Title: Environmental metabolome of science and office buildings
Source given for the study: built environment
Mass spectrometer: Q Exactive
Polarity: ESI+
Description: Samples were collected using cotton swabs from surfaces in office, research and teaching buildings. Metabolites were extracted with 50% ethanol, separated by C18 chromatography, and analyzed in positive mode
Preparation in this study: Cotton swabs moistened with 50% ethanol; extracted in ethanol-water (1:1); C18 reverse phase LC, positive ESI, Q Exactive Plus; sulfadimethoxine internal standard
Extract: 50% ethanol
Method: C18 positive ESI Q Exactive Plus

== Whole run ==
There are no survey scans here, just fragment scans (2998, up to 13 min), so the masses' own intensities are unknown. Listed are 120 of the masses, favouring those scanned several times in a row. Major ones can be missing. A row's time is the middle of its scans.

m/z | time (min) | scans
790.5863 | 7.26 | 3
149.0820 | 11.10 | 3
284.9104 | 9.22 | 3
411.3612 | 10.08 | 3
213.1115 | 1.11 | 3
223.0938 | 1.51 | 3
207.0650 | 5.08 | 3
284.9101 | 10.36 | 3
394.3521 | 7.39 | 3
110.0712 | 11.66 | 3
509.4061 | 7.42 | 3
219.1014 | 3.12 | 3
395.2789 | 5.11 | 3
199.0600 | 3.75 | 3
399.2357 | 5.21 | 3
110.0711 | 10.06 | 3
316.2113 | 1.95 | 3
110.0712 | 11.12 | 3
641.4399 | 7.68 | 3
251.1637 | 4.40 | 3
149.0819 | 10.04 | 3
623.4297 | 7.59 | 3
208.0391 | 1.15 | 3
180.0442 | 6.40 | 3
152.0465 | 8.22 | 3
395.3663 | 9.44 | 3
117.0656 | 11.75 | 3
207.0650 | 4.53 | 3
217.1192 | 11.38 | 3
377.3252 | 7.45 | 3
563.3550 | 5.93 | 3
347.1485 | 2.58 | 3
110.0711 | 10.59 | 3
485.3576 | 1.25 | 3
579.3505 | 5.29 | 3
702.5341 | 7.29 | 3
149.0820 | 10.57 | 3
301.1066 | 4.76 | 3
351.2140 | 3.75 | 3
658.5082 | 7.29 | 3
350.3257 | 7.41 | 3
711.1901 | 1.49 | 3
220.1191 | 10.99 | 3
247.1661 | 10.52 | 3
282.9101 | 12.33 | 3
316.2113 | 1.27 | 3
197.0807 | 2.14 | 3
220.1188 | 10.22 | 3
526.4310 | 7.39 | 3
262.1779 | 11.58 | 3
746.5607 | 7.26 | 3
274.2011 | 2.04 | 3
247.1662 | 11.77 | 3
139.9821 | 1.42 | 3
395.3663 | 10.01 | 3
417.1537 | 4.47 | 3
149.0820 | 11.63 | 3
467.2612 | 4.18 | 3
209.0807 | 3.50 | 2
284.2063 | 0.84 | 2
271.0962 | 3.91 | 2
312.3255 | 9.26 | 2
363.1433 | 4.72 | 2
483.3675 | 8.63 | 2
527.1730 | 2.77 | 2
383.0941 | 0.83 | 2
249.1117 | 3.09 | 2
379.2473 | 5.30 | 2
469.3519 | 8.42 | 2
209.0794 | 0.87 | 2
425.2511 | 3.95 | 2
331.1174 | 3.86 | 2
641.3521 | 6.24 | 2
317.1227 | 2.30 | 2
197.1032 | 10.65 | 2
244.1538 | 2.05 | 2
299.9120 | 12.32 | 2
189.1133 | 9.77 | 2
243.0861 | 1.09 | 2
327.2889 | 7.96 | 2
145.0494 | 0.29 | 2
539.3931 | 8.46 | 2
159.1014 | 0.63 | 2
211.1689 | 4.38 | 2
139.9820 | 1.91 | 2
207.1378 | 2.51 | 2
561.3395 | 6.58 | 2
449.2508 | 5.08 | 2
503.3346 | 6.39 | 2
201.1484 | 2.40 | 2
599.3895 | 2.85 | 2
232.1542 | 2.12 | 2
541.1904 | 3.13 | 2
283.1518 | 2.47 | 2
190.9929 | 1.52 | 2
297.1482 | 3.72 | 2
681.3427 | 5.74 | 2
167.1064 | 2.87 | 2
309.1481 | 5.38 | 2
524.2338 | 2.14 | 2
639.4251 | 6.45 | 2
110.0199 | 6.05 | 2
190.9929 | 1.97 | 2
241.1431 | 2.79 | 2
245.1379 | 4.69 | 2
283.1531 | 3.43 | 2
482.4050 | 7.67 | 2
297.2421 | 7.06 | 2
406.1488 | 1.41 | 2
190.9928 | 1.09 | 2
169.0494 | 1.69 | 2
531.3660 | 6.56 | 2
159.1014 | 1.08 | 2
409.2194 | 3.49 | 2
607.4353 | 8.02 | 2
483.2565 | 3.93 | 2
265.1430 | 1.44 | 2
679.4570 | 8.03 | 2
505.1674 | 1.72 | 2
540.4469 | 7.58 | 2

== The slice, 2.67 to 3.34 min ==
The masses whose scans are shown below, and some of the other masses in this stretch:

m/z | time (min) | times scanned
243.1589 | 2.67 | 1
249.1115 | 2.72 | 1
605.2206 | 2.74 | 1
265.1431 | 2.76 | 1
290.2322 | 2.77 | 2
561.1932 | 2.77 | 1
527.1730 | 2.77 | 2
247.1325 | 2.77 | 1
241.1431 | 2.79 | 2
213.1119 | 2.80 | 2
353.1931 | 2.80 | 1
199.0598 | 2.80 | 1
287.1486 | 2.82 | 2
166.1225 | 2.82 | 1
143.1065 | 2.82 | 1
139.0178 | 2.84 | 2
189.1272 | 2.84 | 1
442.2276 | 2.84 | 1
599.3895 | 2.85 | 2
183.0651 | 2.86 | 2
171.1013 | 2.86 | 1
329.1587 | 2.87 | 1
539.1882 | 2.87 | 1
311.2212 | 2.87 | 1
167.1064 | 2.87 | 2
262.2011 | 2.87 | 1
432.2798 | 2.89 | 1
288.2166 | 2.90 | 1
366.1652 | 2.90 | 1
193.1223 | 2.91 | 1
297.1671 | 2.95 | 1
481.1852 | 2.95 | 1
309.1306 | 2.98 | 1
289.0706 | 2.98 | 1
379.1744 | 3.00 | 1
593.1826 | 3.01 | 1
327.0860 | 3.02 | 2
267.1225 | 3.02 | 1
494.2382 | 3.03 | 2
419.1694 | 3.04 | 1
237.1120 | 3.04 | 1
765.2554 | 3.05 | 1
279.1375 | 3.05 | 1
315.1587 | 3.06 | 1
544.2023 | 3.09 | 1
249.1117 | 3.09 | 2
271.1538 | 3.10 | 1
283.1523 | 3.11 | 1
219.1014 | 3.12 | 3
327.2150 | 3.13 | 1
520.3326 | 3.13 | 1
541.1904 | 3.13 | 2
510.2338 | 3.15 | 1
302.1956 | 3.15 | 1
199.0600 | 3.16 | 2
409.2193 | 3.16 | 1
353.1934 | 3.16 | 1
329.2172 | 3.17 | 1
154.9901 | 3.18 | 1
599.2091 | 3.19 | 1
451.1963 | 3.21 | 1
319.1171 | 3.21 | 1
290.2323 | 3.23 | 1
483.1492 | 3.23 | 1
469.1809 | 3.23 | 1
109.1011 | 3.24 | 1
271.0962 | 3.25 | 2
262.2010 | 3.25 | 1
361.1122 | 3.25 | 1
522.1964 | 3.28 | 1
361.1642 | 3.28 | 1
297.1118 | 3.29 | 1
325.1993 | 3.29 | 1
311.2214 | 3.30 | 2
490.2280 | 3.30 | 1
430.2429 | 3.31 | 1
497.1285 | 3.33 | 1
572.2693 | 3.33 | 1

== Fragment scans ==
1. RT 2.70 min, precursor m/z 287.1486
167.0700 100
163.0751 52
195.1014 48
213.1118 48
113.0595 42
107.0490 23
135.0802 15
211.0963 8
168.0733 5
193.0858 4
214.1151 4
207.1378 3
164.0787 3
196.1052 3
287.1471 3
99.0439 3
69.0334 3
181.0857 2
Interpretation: Ion C14H23O6+, likely [M+H]+ of C14H22O6; structure open. Estimated probability 0.85.
Ranked candidates for C14H22O6 [M+H]+: COc1cc(CCCO)cc(OC)c1OC(CO)CO: 14%; none of these: 86%
Annotated peaks: 107.0490 C7H7O+; 113.0595 C6H9O2+; 135.0802 C9H11O+; 167.0700 C9H11O3+; 193.0858 C11H13O3+; 195.1014 C11H15O3+ (loss of C3H8O3); 211.0963 C11H15O4+ (loss of C3H8O2); 213.1118 C11H17O4+ (loss of C3H6O2); 287.1471 C14H23O6+ (precursor)

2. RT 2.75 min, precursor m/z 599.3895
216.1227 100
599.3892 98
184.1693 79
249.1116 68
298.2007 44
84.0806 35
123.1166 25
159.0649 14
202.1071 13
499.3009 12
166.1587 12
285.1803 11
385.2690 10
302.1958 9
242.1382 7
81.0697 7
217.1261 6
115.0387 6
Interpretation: Best ion formula, uncertain: C31H55N2O9+. Estimated probability 0.59.
Annotated peaks: 81.0697 C6H9+; 84.0806 C5H10N+; 115.0387 C5H7O3+; 123.1166 C9H15+; 159.0649 C7H11O4+; 166.1587 C11H20N+; 184.1693 C11H22NO+; 202.1071 C9H16NO4+; 216.1227 C10H18NO4+; 242.1382 C12H20NO4+; 249.1116 C14H17O4+; 285.1803 C14H25N2O4+; 298.2007 C16H28NO4+; 302.1958 C15H28NO5+; 385.2690 C20H37N2O5+; 499.3009 C25H43N2O8+; 599.3892 C31H55N2O9+ (precursor)

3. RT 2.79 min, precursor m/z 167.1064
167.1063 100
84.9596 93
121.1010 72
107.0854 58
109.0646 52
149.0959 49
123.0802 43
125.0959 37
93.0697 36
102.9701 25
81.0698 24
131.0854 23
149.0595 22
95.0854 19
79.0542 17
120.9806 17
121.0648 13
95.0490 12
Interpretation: Ion formula C10H15O2+; adduct and structure open. Estimated probability 1.00.
Annotated peaks: 79.0542 C6H7+ (loss of C4H8O2); 81.0698 C6H9+ (loss of C4H6O2); 93.0697 C7H9+ (loss of C3H6O2); 95.0490 C6H7O+ (loss of C4H8O); 95.0854 C7H11+ (loss of C3H4O2); 107.0854 C8H11+ (loss of C2H4O2); 109.0646 C7H9O+ (loss of C3H6O); 121.0648 C8H9O+ (loss of C2H6O); 123.0802 C8H11O+ (loss of C2H4O); 131.0854 C10H11+ (loss of 2 H2O); 149.0959 C10H13O+ (loss of H2O); 167.1063 C10H15O2+ (precursor)

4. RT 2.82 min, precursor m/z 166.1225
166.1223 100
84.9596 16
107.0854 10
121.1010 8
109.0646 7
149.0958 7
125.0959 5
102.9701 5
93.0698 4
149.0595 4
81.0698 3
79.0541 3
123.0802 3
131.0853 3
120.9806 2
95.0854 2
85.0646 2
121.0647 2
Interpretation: Ion formula C10H16NO+; adduct and structure open. Estimated probability 0.93.
Annotated peaks: 79.0541 C6H7+ (loss of C4H9NO); 81.0698 C6H9+ (loss of C4H7NO); 85.0646 C5H9O+ (loss of C5H7N); 93.0698 C7H9+ (loss of C3H7NO); 95.0854 C7H11+ (loss of C3H5NO); 107.0854 C8H11+ (loss of C2H5NO); 109.0646 C7H9O+ (loss of C3H7N); 121.0647 C8H9O+ (loss of C2H7N); 123.0802 C8H11O+ (loss of C2H5N); 131.0853 C10H11+ (loss of H2O + NH3); 149.0958 C10H13O+ (loss of NH3); 166.1223 C10H16NO+ (precursor)

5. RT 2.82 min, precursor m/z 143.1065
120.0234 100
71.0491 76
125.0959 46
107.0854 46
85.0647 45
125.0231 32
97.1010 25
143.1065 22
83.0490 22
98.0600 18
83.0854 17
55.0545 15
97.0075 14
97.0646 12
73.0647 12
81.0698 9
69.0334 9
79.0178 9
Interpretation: Ion formula C8H15O2+; adduct and structure open. Estimated probability 1.00.
Annotated peaks: 55.0545 C4H7+ (loss of C4H8O2); 69.0334 C4H5O+ (loss of C4H10O); 71.0491 C4H7O+ (loss of C4H8O); 73.0647 C4H9O+ (loss of C4H6O); 81.0698 C6H9+ (loss of C2H6O2); 83.0490 C5H7O+ (loss of C3H8O); 83.0854 C6H11+ (loss of C2H4O2); 85.0647 C5H9O+ (loss of C3H6O); 97.0646 C6H9O+ (loss of C2H6O); 97.1010 C7H13+ (loss of CH2O2); 107.0854 C8H11+ (loss of 2 H2O); 143.1065 C8H15O2+ (precursor)

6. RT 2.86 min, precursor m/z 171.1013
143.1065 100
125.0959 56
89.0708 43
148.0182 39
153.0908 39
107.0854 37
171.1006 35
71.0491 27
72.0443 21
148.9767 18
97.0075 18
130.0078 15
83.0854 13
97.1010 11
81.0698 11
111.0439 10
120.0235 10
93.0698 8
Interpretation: Ion C9H15O3+, likely [M+H]+ of C9H14O3; structure open. Estimated probability 0.87.
Annotated peaks: 71.0491 C4H7O+; 81.0698 C6H9+ (loss of C3H6O3); 83.0854 C6H11+ (loss of C3H4O3); 93.0698 C7H9+ (loss of C2H6O3); 97.1010 C7H13+ (loss of C2H2O3); 107.0854 C8H11+ (loss of CH2O2 + H2O); 111.0439 C6H7O2+ (loss of C3H8O); 143.1065 C8H15O2+ (loss of CO); 153.0908 C9H13O2+ (loss of H2O); 171.1006 C9H15O3+ (precursor)

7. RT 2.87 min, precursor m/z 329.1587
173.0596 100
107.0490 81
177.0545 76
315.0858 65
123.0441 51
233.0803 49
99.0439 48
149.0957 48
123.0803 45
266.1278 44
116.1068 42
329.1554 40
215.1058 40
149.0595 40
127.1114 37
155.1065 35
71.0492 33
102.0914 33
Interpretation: Ion C16H25O7+, likely [M+H]+ of C16H24O7; structure open. Estimated probability 0.81.
Annotated peaks: 71.0492 C4H7O+; 99.0439 C5H7O2+; 107.0490 C7H7O+; 123.0441 C7H7O2+; 123.0803 C8H11O+; 127.1114 C8H15O+; 149.0595 C9H9O2+; 149.0957 C10H13O+; 155.1065 C9H15O2+; 173.0596 C11H9O2+; 177.0545 C10H9O3+; 215.1058 C14H15O2+; 233.0803 C13H13O4+; 329.1554 C16H25O7+ (precursor)

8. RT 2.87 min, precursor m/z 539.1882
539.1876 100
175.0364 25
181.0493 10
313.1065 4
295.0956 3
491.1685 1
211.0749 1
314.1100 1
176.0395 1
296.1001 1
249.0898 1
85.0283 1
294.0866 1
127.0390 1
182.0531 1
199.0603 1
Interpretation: Best ion formula, uncertain: C27H32NaO10+. This scan alone may not settle the call. Estimated probability 0.74.
Ranked candidates for C27H32O10 [M+Na]+: COc1cc(C(O)C(CO)Oc2ccc(C(O)C(CO)c3ccc(O)c(OC)c3)cc2OC)ccc1O: 15%; none of these: 85%
Annotated peaks: 175.0364 C8H8NaO3+; 181.0493 C9H9O4+; 211.0749 C14H11O2+; 295.0956 C18H15O4+; 313.1065 C18H17O5+; 491.1685 C26H28NaO8+ (loss of CH4O2); 539.1876 C27H32NaO10+ (precursor)

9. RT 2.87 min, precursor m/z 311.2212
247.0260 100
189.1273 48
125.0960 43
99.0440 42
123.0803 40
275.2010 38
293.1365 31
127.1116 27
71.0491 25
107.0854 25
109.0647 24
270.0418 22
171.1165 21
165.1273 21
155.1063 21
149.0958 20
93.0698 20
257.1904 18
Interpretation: Ion formula C18H31O4+; adduct and structure open. Estimated probability 1.00.
Annotated peaks: 71.0491 C4H7O+; 93.0698 C7H9+; 99.0440 C5H7O2+; 107.0854 C8H11+; 109.0647 C7H9O+; 123.0803 C8H11O+; 127.1116 C8H15O+; 149.0958 C10H13O+; 155.1063 C9H15O2+; 165.1273 C11H17O+; 171.1165 C13H15+; 257.1904 C18H25O+ (loss of 3 H2O); 275.2010 C18H27O2+ (loss of 2 H2O)

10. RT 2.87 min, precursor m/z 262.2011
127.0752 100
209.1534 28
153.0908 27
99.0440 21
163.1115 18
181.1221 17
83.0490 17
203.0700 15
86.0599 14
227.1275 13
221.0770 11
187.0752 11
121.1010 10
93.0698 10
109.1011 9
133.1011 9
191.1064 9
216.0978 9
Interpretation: Best ion formula, uncertain: C13H28NO4+. Estimated probability 0.67.
Annotated peaks: 83.0490 C5H7O+; 93.0698 C7H9+; 99.0440 C5H7O2+; 109.1011 C8H13+; 127.0752 C7H11O2+; 133.1011 C10H13+; 163.1115 C11H15O+; 181.1221 C11H17O2+; 209.1534 C13H21O2+ (loss of 2 H2O + NH3)

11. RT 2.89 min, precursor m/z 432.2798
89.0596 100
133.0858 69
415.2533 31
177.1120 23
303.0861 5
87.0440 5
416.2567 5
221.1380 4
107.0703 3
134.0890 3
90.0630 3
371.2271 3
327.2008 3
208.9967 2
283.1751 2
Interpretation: [M+NH4]+ of C18H38O10, probably Nonaethylene glycol, OCCOCCOCCOCCOCCOCCOCCOCCOCCO. Estimated probability 0.88. Likely class: Organooxygen compounds.
Ranked candidates for C18H38O10 [M+NH4]+: Nonaethylene glycol, OCCOCCOCCOCCOCCOCCOCCOCCOCCO: 88%; none of these: 12%
Annotated peaks: 87.0440 C4H7O2+; 89.0596 C4H9O2+ (*CCOCCO); 133.0858 C6H13O3+ (*CCOCCOCCO); 177.1120 C8H17O4+ (*CCOCCOCCOCCO); 221.1380 C10H21O5+ (*CCOCCOCCOCCOCCO); 415.2533 C18H39O10+ (loss of NH3)

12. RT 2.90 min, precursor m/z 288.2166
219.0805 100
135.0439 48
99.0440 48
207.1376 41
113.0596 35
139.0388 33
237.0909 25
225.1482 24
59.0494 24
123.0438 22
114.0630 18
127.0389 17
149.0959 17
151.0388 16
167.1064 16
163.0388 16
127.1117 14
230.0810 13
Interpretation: Best ion formula, uncertain: C15H30NO4+. This scan alone may not settle the call. Estimated probability 0.69.
Annotated peaks: 59.0494 C3H7O+; 99.0440 C5H7O2+; 113.0596 C6H9O2+; 123.0438 C7H7O2+; 127.0389 C6H7O3+; 127.1117 C8H15O+; 135.0439 C8H7O2+; 139.0388 C7H7O3+; 149.0959 C10H13O+; 207.1376 C13H19O2+; 225.1482 C13H21O3+

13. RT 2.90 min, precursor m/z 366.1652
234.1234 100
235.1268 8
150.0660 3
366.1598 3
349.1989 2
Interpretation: Precursor loses C5H8O4 to 234.1234. Formula candidates: C17H24N3O6+ 0.62. Top candidate: [M+H]+ of C17H23N3O6.

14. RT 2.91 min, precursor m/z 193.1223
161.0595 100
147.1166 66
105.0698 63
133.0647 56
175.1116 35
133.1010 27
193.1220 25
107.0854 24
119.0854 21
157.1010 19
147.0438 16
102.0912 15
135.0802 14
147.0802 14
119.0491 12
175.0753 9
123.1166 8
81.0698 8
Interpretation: Ion formula C12H17O2+; adduct and structure open. Estimated probability 0.99.
Ranked candidates for C12H16O2 [M+H]+: Senkyunolide A, CCCCC1OC(=O)C2=C1CCC=C2: 11%; none of these: 89%
Annotated peaks: 81.0698 C6H9+; 105.0698 C8H9+ (loss of C4H8O2); 107.0854 C8H11+ (loss of C4H6O2); 119.0491 C8H7O+ (loss of C4H10O); 119.0854 C9H11+ (loss of C3H6O2); 123.1166 C9H15+ (loss of C3H2O2); 133.0647 C9H9O+ (loss of C3H8O); 133.1010 C10H13+ (loss of C2H4O2); 135.0802 C9H11O+ (loss of C3H6O); 147.0802 C10H11O+ (loss of C2H6O); 147.1166 C11H15+ (loss of CH2O2); 157.1010 C12H13+ (loss of 2 H2O); 175.1116 C12H15O+ (loss of H2O); 193.1220 C12H17O2+ (precursor)

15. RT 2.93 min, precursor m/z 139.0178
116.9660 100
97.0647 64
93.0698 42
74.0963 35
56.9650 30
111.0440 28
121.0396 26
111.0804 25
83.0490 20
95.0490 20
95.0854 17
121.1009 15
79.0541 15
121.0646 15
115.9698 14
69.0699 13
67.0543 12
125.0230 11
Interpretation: Not annotated.

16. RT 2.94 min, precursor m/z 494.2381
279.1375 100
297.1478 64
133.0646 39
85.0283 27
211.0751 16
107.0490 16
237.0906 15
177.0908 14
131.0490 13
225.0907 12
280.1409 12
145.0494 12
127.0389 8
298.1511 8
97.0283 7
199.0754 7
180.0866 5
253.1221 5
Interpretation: Ion C25H36NO9+, likely [M+NH4]+ of C25H32O9; structure open. Estimated probability 0.97. Likely class: Lignan glycosides.
Ranked candidates for C25H32O9 [M+NH4]+: OCC1OC(Oc2ccc3cc2Oc2ccc(cc2)CCC(O)CC(O)CC3)C(O)C(O)C1O (in silico): 10%; none of these: 90%
Annotated peaks: 85.0283 C4H5O2+; 97.0283 C5H5O2+; 107.0490 C7H7O+; 127.0389 C6H7O3+; 131.0490 C9H7O+; 133.0646 C9H9O+; 145.0494 C6H9O4+; 177.0908 C11H13O2+; 180.0866 C6H14NO5+; 199.0754 C13H11O2+; 211.0751 C14H11O2+; 225.0907 C15H13O2+; 237.0906 C16H13O2+; 253.1221 C17H17O2+; 297.1478 C19H21O3+

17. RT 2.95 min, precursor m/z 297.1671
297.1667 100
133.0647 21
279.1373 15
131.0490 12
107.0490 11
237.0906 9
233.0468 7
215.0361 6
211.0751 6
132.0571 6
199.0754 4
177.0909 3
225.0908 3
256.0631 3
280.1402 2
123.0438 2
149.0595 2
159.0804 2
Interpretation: Best ion formula, uncertain: C14H26NaO5+. The call may need more than this one scan.

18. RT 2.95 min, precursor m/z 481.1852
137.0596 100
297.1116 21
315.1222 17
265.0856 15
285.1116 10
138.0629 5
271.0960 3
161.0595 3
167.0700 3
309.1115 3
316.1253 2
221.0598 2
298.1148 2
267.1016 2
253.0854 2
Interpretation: Best ion formula, uncertain: C27H29O8+. Estimated probability 0.86.
Annotated peaks: 137.0596 C8H9O2+; 265.0856 C17H13O3+; 285.1116 C17H17O4+; 297.1116 C18H17O4+; 315.1222 C18H19O5+

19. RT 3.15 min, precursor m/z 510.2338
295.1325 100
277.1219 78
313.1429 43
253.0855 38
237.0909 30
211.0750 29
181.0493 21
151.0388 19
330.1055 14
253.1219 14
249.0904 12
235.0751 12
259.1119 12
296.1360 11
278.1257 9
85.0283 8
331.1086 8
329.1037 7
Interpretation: Ion C25H36NO10+, likely [M+NH4]+ of C25H32O10; structure open. Estimated probability 0.98.
Annotated peaks: 85.0283 C4H5O2+; 151.0388 C8H7O3+; 181.0493 C9H9O4+; 211.0750 C14H11O2+; 235.0751 C16H11O2+; 237.0909 C16H13O2+; 249.0904 C17H13O2+; 253.0855 C16H13O3+; 253.1219 C17H17O2+; 259.1119 C19H15O+; 277.1219 C19H17O2+; 313.1429 C19H21O4+

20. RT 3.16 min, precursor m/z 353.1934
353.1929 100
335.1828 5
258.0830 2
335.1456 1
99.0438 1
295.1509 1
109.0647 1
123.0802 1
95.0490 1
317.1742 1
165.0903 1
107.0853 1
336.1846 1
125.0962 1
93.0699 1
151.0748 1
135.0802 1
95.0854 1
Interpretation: Ion C17H30NaO6+, likely [M+Na]+ of C17H30O6; structure open. Estimated probability 0.85.
Annotated peaks: 93.0699 C7H9+; 95.0490 C6H7O+; 95.0854 C7H11+; 99.0438 C5H7O2+; 107.0853 C8H11+; 109.0647 C7H9O+; 123.0802 C8H11O+; 135.0802 C9H11O+; 151.0748 C9H11O2+; 165.0903 C10H13O2+; 295.1509 C14H24NaO5+ (loss of C3H6O); 335.1828 C17H28NaO5+ (loss of H2O); 353.1929 C17H30NaO6+ (precursor)

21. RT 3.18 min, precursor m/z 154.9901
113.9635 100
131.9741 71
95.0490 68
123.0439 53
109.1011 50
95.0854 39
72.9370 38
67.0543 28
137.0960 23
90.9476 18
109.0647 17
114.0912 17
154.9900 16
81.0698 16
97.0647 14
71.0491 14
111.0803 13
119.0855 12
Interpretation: Probably not a sample metabolite as such: iron adduct ion, FeC4H7N2O+. This scan alone may not settle the call. Estimated probability 0.93.

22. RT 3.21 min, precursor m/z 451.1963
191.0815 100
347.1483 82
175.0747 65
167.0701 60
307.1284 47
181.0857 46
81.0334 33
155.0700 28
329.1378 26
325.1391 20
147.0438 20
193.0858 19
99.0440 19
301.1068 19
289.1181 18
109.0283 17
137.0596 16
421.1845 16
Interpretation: Ion C23H31O9+, likely [M+H]+ of C23H30O9; structure open. This scan alone may not settle the call. Estimated probability 0.83.
Annotated peaks: 81.0334 C5H5O+; 99.0440 C5H7O2+; 109.0283 C6H5O2+; 137.0596 C8H9O2+; 147.0438 C9H7O2+; 155.0700 C8H11O3+; 167.0701 C9H11O3+; 175.0747 C11H11O2+; 181.0857 C10H13O3+; 301.1068 C17H17O5+; 329.1378 C19H21O5+; 347.1483 C19H23O6+; 421.1845 C22H29O8+ (loss of CH2O)

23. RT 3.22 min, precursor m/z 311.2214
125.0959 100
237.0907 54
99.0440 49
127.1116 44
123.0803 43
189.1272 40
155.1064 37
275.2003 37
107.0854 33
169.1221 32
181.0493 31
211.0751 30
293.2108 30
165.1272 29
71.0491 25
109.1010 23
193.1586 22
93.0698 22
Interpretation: A weak lead: FA 18:3;O2, C18H30O4, [M+H]+. Estimated probability 0.56.
Annotated peaks: 71.0491 C4H7O+; 93.0698 C7H9+; 99.0440 C5H7O2+; 107.0854 C8H11+; 109.1010 C8H13+; 123.0803 C8H11O+; 127.1116 C8H15O+; 155.1064 C9H15O2+; 165.1272 C11H17O+; 169.1221 C10H17O2+; 193.1586 C13H21O+; 275.2003 C18H27O2+ (loss of 2 H2O); 293.2108 C18H29O3+ (loss of H2O)

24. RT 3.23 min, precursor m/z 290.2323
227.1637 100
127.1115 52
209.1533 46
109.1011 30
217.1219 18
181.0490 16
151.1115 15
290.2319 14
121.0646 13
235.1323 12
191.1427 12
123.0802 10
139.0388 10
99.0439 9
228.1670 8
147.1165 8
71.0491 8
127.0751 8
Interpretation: Ion C15H32NO4+, likely [M+NH4]+ of C15H28O4; structure open. Estimated probability 0.77.
Annotated peaks: 71.0491 C4H7O+; 99.0439 C5H7O2+; 109.1011 C8H13+; 121.0646 C8H9O+; 123.0802 C8H11O+; 127.0751 C7H11O2+; 127.1115 C8H15O+; 147.1165 C11H15+; 151.1115 C10H15O+; 191.1427 C13H19O+; 209.1533 C13H21O2+; 227.1637 C13H23O3+; 290.2319 C15H32NO4+ (precursor)

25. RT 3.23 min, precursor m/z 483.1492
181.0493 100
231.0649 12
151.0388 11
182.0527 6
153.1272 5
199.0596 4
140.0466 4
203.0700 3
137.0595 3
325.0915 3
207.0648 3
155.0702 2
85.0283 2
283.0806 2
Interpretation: Tentatively COc1cc(OC2OC(COC(=O)c3cc(OC)c(O)c(OC)c3)C(O)C(O)C2O)ccc1O or a related isomer (C22H26O12, [M+H]+). Estimated probability 0.51. Likely class: Tannins.
Ranked candidates for C22H26O12 [M+H]+: COc1cc(OC2OC(COC(=O)c3cc(OC)c(O)c(OC)c3)C(O)C(O)C2O)ccc1O: 16%; 4-Hydroxy-2-methoxyphenol 1-O-(6-O-syringoyl)glucoside, COc1cc(O)ccc1OC1OC(COC(=O)c2cc(OC)c(O)c(OC)c2)C(O)C(O)C1O: 4%; none of these: 80%
Annotated peaks: 151.0388 C8H7O3+; 153.1272 C10H17O+; 181.0493 C9H9O4+; 231.0649 C13H11O4+

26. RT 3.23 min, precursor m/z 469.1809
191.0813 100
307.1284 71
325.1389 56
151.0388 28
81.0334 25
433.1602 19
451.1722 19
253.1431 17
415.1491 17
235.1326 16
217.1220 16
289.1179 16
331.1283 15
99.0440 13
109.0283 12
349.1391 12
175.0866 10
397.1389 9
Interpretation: Best ion formula, uncertain: C21H29N2O10+. This scan alone may not settle the call. Estimated probability 0.83.
Annotated peaks: 81.0334 C5H5O+; 99.0440 C5H7O2+; 109.0283 C6H5O2+; 151.0388 C8H7O3+; 175.0866 C10H11N2O+; 191.0813 C10H11N2O2+; 217.1220 C14H17O2+; 235.1326 C14H19O3+; 253.1431 C14H21O4+; 289.1179 C15H17N2O4+; 307.1284 C15H19N2O5+; 325.1389 C15H21N2O6+; 331.1283 C17H19N2O5+; 349.1391 C17H21N2O6+; 397.1389 C21H21N2O6+; 415.1491 C21H23N2O7+ (loss of 3 H2O); 433.1602 C21H25N2O8+ (loss of 2 H2O)

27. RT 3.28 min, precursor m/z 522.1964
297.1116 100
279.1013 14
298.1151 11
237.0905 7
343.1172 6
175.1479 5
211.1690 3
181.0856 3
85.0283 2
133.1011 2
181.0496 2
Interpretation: Best ion formula, uncertain: C25H32NO11+. Estimated probability 0.68.
Annotated peaks: 175.1479 C13H19+; 237.0905 C16H13O2+; 279.1013 C18H15O3+; 297.1116 C18H17O4+; 343.1172 C19H19O6+

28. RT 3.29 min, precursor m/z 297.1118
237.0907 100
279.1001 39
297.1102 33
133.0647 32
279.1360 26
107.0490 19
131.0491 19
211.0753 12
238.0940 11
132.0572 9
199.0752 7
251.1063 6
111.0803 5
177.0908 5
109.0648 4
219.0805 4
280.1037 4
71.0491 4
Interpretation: Best ion formula, uncertain: C18H17O4+. Estimated probability 0.51.
Annotated peaks: 71.0491 C4H7O+; 107.0490 C7H7O+; 109.0648 C7H9O+; 111.0803 C7H11O+; 131.0491 C9H7O+; 133.0647 C9H9O+; 177.0908 C11H13O2+; 199.0752 C13H11O2+ (loss of C5H6O2); 211.0753 C14H11O2+ (loss of C4H6O2); 219.0805 C16H11O+ (loss of C2H6O3); 237.0907 C16H13O2+ (loss of C2H4O2); 251.1063 C17H15O2+ (loss of CH2O2); 297.1102 C18H17O4+ (precursor)

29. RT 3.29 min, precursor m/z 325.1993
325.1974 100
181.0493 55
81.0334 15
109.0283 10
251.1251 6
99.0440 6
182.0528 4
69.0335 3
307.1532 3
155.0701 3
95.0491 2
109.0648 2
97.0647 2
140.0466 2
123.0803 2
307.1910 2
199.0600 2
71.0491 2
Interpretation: By mass alone: 109.0283 C6H5O2+, 99.0440 C5H7O2+, 81.0334 C5H5O+, 69.0335 C4H5O+.

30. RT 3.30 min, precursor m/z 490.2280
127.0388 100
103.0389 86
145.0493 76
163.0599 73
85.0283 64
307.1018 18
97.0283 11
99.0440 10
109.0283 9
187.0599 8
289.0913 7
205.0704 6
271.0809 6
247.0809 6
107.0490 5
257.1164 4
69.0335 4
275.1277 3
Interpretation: Tentatively CC(CCc1ccc(O)cc1)OC1OC(COC(=O)CC(C)(O)CC(=O)O)C(O)C(O)C1O or a related isomer (C22H32O11, [M+NH4]+). Estimated probability 0.51.
Ranked candidates for C22H32O11 [M+NH4]+: CC(CCc1ccc(O)cc1)OC1OC(COC(=O)CC(C)(O)CC(=O)O)C(O)C(O)C1O: 24%; none of these: 76%
Annotated peaks: 85.0283 C4H5O2+; 97.0283 C5H5O2+; 99.0440 C5H7O2+; 103.0389 C4H7O3+; 107.0490 C7H7O+; 109.0283 C6H5O2+; 127.0388 C6H7O3+; 145.0493 C6H9O4+; 163.0599 C6H11O5+; 187.0599 C8H11O5+; 205.0704 C8H13O6+; 247.0809 C10H15O7+; 257.1164 C16H17O3+; 271.0809 C12H15O7+; 289.0913 C12H17O8+; 307.1018 C12H19O9+

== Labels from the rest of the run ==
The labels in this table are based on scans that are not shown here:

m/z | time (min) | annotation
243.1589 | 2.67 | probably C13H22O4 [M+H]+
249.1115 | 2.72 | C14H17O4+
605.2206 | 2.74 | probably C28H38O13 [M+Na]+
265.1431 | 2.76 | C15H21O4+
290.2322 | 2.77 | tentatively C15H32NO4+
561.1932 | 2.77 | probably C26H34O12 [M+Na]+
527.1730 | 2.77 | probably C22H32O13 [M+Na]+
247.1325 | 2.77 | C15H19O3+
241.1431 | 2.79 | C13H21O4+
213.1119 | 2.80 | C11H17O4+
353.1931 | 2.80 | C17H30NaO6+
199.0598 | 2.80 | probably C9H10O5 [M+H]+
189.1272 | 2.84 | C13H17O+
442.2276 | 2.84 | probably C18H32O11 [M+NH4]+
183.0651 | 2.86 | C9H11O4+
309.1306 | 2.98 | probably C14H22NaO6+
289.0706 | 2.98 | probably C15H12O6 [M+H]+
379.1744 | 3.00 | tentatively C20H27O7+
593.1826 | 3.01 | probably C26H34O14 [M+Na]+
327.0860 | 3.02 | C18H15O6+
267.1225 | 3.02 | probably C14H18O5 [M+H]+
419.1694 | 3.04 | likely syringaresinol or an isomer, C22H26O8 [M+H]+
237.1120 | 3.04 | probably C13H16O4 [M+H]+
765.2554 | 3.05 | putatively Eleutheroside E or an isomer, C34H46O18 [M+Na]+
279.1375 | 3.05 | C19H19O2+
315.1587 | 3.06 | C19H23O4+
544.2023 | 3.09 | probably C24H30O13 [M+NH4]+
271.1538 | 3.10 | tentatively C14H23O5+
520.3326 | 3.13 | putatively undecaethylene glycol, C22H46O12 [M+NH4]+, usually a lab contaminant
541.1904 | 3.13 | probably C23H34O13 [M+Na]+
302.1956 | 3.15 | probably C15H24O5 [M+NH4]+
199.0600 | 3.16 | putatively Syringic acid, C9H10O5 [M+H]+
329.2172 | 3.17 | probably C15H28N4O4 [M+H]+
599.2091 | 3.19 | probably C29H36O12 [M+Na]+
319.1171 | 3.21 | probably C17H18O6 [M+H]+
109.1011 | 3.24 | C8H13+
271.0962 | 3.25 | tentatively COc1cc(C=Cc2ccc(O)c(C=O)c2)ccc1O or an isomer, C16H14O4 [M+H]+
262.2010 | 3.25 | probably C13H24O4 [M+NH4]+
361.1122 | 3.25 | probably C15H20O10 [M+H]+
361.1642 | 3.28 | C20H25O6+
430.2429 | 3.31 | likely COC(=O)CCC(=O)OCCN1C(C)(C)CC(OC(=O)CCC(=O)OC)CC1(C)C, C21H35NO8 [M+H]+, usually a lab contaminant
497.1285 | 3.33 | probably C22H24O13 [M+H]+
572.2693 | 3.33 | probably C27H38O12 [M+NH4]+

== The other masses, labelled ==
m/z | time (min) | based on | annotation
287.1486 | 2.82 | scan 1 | probably C14H22O6 [M+H]+
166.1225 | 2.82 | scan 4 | C10H16NO+
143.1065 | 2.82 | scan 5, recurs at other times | C8H15O2+ (perhaps background, or a peak's tail)
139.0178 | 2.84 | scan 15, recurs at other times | unknown (perhaps background, or a peak's tail)
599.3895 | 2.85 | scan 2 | tentatively C31H55N2O9+
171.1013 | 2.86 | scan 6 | probably C9H14O3 [M+H]+
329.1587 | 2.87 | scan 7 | probably C16H24O7 [M+H]+
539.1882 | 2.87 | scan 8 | tentatively C27H32NaO10+
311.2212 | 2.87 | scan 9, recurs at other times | C18H31O4+ (perhaps background, or a peak's tail)
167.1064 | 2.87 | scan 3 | C10H15O2+
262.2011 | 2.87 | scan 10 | tentatively C13H28NO4+
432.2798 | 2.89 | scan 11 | likely Nonaethylene glycol, C18H38O10 [M+NH4]+, usually a lab contaminant
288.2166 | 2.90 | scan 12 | tentatively C15H30NO4+
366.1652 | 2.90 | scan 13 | unknown
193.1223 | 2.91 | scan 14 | C12H17O2+
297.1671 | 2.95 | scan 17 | tentatively C14H26NaO5+
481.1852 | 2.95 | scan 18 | tentatively C27H29O8+
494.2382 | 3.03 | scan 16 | probably C25H32O9 [M+NH4]+
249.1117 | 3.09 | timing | probably [M+H-H2O]+ of the molecule that gives 267.1225 (C14H18O5)
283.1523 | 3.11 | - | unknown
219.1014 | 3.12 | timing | probably [M+H-H2O]+ of the molecule that gives 237.1120 (C13H16O4)
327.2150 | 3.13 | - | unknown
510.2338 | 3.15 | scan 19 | probably C25H32O10 [M+NH4]+
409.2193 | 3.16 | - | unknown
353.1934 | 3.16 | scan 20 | probably C17H30O6 [M+Na]+
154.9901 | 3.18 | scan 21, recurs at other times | probably an iron adduct ion (perhaps background, or a peak's tail)
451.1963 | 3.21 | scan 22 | probably C23H30O9 [M+H]+
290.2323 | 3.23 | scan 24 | probably C15H28O4 [M+NH4]+
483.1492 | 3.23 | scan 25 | tentatively COc1cc(OC2OC(COC(=O)c3cc(OC)c(O)c(OC)c3)C(O)C(O)C2O)ccc1O or an isomer, C22H26O12 [M+H]+
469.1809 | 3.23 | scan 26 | tentatively C21H29N2O10+
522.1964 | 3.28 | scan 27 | tentatively C25H32NO11+
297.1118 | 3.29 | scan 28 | tentatively C18H17O4+
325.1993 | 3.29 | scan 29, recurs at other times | unknown (perhaps background, or a peak's tail)
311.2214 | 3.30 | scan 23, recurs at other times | tentatively FA 18:3;O2, C18H30O4 [M+H]+ (perhaps background, or a peak's tail)
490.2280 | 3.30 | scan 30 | tentatively CC(CCc1ccc(O)cc1)OC1OC(COC(=O)CC(C)(O)CC(=O)O)C(O)C(O)C1O or an isomer, C22H32O11 [M+NH4]+

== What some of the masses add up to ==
- At 3.02 min, 2 masses probably come from one molecule, C14H18O5: 267.1225 [M+H]+ and 249.1117 [M+H-H2O]+.
- At 3.04 min, 2 masses probably come from one molecule, C13H16O4: 237.1120 [M+H]+ and 219.1014 [M+H-H2O]+.